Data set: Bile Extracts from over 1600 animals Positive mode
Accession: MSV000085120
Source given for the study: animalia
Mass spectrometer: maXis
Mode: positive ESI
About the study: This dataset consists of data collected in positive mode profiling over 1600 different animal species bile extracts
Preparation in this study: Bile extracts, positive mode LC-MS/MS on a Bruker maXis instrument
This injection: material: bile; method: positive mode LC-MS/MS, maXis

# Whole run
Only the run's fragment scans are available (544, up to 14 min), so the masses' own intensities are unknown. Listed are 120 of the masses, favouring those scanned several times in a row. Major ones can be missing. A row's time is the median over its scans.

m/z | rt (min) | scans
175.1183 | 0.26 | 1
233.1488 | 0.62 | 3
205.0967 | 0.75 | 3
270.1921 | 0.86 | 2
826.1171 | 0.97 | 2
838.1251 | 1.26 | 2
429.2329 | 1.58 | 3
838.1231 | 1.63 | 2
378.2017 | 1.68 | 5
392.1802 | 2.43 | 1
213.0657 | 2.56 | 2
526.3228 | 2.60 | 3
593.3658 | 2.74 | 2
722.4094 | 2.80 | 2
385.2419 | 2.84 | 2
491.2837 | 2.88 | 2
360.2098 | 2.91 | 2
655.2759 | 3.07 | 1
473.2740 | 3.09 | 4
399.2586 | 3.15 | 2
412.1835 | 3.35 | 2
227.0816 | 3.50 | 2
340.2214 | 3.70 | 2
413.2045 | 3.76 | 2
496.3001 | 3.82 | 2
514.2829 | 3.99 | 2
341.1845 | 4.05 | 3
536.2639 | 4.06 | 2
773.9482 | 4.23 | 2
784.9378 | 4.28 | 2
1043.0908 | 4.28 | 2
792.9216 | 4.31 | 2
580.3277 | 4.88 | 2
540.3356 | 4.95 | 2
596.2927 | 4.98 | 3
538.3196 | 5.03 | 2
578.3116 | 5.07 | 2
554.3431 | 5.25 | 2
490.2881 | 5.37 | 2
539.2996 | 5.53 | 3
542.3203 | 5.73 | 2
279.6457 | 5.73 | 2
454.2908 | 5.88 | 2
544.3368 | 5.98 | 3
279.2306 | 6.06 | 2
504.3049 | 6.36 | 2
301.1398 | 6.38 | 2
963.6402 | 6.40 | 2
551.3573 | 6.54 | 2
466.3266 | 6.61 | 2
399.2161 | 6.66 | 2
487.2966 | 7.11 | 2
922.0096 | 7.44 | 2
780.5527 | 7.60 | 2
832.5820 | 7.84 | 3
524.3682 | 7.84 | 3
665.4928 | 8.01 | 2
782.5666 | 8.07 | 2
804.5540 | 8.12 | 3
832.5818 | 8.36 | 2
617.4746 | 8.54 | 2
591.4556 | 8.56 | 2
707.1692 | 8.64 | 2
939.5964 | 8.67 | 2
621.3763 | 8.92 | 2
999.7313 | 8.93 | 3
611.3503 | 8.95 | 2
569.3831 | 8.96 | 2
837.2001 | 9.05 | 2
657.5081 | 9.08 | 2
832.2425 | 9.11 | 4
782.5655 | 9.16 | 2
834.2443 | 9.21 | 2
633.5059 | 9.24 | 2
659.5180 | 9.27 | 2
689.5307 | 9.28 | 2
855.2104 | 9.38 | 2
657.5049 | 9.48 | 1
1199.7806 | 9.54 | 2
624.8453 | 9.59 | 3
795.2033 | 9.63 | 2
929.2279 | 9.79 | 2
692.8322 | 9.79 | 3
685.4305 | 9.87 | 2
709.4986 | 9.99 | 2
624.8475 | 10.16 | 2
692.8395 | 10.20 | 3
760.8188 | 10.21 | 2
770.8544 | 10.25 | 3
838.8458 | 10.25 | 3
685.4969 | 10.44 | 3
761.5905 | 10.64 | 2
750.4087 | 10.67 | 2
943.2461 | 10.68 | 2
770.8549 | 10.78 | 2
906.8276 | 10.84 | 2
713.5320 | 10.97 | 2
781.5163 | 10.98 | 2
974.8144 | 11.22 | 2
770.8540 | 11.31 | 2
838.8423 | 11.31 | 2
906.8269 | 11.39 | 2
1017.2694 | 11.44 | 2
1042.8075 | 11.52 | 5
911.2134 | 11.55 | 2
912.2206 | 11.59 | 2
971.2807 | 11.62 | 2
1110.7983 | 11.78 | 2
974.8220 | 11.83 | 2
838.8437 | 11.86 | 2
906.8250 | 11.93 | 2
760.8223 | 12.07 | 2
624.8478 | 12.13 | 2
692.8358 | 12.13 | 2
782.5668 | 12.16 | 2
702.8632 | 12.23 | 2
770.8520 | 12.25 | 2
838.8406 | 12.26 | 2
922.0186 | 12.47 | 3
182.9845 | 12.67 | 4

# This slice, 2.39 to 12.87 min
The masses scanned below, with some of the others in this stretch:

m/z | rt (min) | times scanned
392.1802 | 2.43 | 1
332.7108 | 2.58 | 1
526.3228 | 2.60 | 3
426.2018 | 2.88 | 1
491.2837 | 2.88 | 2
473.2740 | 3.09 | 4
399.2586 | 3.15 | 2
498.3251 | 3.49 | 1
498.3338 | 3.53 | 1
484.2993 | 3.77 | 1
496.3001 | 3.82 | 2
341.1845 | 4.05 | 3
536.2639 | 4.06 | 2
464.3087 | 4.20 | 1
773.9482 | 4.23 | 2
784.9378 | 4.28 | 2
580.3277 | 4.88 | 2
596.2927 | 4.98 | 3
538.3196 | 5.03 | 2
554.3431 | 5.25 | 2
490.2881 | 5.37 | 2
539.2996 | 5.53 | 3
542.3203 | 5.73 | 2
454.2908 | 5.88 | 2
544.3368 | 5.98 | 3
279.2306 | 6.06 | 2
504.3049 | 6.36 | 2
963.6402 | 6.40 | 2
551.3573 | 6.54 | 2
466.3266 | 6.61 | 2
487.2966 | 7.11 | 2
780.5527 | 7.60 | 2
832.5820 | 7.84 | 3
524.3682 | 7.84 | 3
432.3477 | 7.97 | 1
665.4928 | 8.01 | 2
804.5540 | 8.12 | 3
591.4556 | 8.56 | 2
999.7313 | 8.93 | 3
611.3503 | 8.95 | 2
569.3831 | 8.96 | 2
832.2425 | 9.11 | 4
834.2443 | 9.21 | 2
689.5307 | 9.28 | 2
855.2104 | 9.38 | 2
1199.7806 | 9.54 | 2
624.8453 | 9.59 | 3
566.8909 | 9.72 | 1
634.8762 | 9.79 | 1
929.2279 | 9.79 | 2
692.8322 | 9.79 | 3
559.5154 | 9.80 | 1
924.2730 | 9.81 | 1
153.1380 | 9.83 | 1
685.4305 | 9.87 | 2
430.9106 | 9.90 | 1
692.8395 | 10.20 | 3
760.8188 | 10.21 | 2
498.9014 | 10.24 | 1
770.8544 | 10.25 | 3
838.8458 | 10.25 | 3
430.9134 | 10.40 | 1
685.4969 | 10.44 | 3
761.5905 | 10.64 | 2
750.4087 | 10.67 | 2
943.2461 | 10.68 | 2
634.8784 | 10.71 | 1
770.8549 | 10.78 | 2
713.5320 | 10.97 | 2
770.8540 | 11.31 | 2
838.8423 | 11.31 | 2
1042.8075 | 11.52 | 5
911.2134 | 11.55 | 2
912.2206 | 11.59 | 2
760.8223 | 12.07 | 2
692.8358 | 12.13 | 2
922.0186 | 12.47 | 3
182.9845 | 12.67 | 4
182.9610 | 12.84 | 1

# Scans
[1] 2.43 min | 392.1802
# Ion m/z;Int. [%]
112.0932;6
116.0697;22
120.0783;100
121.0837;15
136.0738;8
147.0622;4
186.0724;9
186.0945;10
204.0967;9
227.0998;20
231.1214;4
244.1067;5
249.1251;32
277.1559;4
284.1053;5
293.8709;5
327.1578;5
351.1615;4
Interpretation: Ion formula probably C19H26N3O6+.
Possible structures for C19H25N3O6 [M+H]+ (probability): Phe-Glu-Pro, NC(Cc1ccccc1)C(=O)NC(CCC(=O)O)C(=O)N1CCCC1C(=O)O, p=34%; none of these, p=66%
Fragment ions: 249.1251: C16H15N3+•; 244.1067: C13H14N3O2+; 231.1214: C11H19O5+; 204.0967: C7H14N3O4+; 186.0724: C3H12N3O6+; 116.0697: C5H10NO2+

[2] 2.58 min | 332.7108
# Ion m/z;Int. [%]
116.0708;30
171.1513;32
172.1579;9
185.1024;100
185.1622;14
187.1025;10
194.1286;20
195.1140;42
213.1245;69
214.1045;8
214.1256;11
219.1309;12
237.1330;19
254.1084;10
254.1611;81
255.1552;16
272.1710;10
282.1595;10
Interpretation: Small ions: 116.0708 C5H10NO2+. No confident formula. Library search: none.

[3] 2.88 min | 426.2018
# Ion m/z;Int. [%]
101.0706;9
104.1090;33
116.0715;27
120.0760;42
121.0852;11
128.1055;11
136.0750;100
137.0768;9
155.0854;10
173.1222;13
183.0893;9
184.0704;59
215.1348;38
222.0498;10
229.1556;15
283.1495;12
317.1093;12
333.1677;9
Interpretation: Small ions: 155.0854 C12H11+, 121.0852 C5H13O3+, 101.0706 C4H9N2O+. No confident formula. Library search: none.

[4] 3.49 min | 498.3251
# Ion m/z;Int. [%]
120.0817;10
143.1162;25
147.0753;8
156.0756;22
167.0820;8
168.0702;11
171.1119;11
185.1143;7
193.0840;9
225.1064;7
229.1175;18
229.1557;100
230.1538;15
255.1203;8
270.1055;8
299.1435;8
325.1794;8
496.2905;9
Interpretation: Likely formula C24H43N5O6 ([M+H]+, ion C24H44N5O6+). A better scan would help confirm this.
Fragment ions: 325.1794: C21H25O3+; 230.1538: C15H20NO+; 229.1557: C14H19N3+•; 229.1175: C10H17N2O4+; 171.1119: C8H15N2O2+; 167.0820: C8H11N2O2+; 156.0756: C6H10N3O2+; 147.0753: C5H11N2O3+

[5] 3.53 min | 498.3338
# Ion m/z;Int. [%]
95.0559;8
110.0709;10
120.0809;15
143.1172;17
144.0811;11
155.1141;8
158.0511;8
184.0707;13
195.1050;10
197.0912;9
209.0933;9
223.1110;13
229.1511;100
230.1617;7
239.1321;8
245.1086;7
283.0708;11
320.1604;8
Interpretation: Small ions: 144.0811 C10H10N+, 120.0809 C8H10N+. No confident formula. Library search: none.

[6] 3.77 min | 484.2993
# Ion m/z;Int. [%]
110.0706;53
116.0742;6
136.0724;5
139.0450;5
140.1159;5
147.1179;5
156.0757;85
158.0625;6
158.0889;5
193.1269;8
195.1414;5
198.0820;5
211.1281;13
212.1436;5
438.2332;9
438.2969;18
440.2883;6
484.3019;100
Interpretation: Small ions: 156.0757 C6H10N3O2+, 110.0706 C5H8N3+. Often a marker: 110.0706 (histidine immonium); isomers are possible. No confident formula. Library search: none.

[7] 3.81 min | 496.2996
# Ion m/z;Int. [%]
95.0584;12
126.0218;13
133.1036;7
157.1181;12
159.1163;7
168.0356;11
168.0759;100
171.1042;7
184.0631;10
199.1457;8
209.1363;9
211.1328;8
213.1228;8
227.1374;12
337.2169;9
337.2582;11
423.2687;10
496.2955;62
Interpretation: Small ions: 168.0759 C7H10N3O2+, 159.1163 C12H15+. No confident formula. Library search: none.

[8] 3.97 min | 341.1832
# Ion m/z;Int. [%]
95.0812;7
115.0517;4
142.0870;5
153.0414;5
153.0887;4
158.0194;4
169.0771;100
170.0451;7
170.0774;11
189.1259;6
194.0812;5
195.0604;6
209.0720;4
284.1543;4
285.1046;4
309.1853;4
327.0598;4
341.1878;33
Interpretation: Ion formula probably C20H25N2O3+. A better scan would help confirm this.

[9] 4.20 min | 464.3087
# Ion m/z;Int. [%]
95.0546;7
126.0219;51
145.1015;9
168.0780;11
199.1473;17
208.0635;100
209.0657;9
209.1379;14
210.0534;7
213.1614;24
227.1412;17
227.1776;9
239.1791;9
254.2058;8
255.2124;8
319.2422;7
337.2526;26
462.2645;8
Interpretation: Small ions: 145.1015 C11H13+. No confident formula. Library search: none.

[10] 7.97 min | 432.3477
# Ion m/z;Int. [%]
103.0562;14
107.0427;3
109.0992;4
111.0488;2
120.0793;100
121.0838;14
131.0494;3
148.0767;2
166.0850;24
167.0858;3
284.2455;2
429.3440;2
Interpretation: Ion formula probably C27H46NO3+. A better scan would help confirm this.

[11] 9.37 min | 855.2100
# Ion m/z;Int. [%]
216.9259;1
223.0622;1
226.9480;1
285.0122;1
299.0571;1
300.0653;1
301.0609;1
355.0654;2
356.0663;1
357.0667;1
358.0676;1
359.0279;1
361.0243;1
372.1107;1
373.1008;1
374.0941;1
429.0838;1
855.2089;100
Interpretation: Ion formula probably C42H40NaO18+. A better scan would help confirm this.
Fragment ions: 855.2089: C42H40NaO18+ (precursor); 372.1107: C25H17NaO2+•; 358.0676: C18H14O8+•; 355.0654: C15H15O10+; 299.0571: C7H16NaO11+

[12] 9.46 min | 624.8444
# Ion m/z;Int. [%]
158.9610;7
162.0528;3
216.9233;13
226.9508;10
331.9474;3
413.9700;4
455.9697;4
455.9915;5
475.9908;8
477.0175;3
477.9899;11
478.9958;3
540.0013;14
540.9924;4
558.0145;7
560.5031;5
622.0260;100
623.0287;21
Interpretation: Likely inorganic or metal-containing ion. A better scan would help confirm this.

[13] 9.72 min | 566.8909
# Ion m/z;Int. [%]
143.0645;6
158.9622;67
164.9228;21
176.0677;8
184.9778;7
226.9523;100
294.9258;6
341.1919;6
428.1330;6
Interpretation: Likely salt cluster ion.

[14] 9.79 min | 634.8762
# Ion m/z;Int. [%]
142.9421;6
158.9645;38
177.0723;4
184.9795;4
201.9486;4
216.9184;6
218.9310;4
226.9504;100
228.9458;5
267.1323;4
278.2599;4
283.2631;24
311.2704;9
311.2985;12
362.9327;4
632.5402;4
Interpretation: Likely salt cluster ion.

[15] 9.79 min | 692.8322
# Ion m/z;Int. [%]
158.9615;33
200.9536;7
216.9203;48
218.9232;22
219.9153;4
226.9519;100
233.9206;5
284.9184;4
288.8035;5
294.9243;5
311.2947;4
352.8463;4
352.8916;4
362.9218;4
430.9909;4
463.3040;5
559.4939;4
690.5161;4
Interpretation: Likely inorganic or metal-containing ion.

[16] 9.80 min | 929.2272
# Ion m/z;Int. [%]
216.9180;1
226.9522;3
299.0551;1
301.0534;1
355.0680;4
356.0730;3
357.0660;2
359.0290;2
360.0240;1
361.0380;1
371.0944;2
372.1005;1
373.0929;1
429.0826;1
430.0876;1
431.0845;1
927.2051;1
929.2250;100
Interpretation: Likely siloxane background ion. A better scan would help confirm this.

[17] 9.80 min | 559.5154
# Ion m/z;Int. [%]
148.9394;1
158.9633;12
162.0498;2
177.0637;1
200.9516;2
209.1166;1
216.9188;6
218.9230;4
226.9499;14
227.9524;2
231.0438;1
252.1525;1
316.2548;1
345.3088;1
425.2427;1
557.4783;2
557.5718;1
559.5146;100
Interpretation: Likely inorganic or metal-containing ion.

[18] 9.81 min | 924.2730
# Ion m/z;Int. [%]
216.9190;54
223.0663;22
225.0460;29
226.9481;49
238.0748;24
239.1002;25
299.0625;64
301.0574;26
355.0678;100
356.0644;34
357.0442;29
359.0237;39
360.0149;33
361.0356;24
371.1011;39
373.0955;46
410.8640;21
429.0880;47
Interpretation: Likely siloxane background ion. A better scan would help confirm this.

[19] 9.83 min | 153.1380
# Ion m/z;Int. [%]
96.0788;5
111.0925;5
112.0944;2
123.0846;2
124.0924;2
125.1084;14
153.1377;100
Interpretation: The ion is C9H17N2+. A better scan would help confirm this.

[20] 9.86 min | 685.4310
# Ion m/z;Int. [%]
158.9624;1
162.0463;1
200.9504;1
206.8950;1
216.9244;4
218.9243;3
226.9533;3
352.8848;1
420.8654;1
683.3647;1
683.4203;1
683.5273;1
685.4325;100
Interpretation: The ion is C42H63NaO4P+. This ion alone may not settle the call.

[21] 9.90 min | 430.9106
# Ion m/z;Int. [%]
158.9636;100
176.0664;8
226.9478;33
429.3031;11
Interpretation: Likely salt cluster ion.

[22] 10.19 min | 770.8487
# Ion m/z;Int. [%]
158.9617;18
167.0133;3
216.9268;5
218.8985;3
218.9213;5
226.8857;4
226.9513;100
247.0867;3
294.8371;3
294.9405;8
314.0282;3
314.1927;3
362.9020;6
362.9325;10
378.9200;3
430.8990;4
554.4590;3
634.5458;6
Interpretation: Likely salt cluster ion.

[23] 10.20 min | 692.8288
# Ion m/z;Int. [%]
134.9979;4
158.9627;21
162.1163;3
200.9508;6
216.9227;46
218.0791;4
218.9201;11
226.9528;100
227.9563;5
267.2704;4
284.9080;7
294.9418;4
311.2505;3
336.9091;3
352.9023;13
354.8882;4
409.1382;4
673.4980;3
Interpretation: Likely inorganic or metal-containing ion.

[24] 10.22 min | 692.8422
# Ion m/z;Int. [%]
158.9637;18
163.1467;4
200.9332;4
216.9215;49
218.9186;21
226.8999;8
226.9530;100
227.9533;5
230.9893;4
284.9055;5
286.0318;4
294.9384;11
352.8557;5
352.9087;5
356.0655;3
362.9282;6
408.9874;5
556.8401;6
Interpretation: Likely inorganic or metal-containing ion.

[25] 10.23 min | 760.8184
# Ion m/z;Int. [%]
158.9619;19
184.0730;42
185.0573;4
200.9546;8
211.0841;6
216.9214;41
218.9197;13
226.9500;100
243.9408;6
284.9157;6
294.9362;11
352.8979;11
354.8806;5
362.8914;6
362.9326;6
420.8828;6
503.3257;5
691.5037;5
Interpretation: Probably not a sample metabolite as such: salt cluster ion, C10H10O20ClNa12+.

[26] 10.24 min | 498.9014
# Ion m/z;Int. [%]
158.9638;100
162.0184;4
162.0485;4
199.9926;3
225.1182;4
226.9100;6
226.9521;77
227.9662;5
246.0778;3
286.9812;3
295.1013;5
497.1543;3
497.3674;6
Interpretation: Likely salt cluster ion. A better scan would help confirm this.

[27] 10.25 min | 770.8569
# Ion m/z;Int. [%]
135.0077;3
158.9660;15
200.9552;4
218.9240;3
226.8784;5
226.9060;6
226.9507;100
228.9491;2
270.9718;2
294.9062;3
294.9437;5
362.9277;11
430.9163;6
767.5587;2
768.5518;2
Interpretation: Probably not a sample metabolite as such: salt cluster ion, C11H7O18F6Na10+.

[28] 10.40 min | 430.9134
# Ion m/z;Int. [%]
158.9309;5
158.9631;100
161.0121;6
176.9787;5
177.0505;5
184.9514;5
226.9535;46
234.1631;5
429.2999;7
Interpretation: Likely salt cluster ion.

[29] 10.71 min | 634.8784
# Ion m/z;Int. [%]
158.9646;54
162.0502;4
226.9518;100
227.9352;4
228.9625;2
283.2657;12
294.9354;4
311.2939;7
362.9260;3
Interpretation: Likely salt cluster ion.

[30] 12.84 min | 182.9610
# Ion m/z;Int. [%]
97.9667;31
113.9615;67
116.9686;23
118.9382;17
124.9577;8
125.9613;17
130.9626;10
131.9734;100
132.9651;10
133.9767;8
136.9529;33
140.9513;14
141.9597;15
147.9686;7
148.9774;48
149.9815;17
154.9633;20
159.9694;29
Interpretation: Likely inorganic or metal-containing ion.

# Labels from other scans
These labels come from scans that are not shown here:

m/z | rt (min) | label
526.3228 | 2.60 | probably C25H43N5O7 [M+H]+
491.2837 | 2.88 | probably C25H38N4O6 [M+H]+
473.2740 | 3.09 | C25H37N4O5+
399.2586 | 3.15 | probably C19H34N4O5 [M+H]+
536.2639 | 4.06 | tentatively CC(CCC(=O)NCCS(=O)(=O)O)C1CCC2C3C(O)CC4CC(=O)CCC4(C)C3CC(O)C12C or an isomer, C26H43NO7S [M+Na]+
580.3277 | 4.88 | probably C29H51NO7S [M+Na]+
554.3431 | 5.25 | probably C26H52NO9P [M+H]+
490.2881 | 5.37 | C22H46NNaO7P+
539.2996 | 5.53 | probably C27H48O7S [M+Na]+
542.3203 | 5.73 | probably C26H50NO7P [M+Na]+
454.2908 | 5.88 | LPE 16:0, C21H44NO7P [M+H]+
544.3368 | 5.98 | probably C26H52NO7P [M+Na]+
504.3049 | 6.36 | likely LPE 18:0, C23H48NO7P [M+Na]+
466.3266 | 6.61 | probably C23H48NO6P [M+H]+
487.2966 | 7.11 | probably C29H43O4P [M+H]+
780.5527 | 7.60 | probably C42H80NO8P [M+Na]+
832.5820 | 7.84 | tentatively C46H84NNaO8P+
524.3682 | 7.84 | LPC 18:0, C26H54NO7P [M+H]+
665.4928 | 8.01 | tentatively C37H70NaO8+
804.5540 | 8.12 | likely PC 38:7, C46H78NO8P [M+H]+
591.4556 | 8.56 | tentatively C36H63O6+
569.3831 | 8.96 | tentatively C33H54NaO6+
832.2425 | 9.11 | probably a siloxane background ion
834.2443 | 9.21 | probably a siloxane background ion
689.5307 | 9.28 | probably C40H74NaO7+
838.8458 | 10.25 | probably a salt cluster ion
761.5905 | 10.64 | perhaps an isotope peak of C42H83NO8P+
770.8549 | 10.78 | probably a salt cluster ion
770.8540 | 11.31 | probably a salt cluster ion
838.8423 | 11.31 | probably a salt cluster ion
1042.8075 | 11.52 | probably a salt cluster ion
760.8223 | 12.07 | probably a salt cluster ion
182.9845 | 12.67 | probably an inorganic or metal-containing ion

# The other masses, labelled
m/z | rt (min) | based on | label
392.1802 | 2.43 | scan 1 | tentatively C19H26N3O6+
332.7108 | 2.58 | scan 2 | unknown
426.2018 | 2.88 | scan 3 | unknown
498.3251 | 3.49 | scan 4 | probably C24H43N5O6 [M+H]+
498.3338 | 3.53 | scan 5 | unknown
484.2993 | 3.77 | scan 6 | unknown
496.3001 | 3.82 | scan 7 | unknown
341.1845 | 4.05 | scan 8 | tentatively C20H25N2O3+
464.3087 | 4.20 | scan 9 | unknown
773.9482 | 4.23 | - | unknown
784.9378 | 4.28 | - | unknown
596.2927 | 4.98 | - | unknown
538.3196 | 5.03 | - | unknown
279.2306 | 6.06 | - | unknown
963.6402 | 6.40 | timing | probably [2M+H]+ of the molecule that gives 504.3049 (likely LPE 18:0)
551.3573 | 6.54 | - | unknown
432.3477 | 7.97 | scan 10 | tentatively C27H46NO3+
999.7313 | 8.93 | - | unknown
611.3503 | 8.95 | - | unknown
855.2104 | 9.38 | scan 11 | tentatively C42H40NaO18+
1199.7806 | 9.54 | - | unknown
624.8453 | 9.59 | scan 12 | probably an inorganic or metal-containing ion
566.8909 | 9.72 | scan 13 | probably a salt cluster ion
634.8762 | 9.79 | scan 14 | probably a salt cluster ion
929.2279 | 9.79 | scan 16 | probably a siloxane background ion
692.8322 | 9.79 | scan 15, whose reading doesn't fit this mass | unknown
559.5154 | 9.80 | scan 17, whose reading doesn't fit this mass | unknown
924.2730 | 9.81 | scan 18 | probably a siloxane background ion
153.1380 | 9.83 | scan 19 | probably C9H17N2+
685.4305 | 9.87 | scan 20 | probably C42H63NaO4P+
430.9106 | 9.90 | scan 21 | probably a salt cluster ion
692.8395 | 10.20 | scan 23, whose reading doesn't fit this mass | unknown
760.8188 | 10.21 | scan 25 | probably a salt cluster ion
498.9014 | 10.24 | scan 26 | probably a salt cluster ion
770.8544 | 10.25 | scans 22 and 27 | probably a salt cluster ion
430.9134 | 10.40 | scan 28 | probably a salt cluster ion
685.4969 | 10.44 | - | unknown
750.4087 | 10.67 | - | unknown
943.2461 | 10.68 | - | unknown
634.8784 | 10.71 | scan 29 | probably a salt cluster ion
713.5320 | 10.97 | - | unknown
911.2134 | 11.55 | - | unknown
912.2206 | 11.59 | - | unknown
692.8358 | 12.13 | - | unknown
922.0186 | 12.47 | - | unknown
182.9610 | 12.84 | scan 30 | probably an inorganic or metal-containing ion

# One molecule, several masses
- At 6.36 min, 2 masses probably come from one molecule, likely LPE 18:0 (C23H48NO7P): 504.3049 [M+Na]+ and 963.6402 [2M+H]+.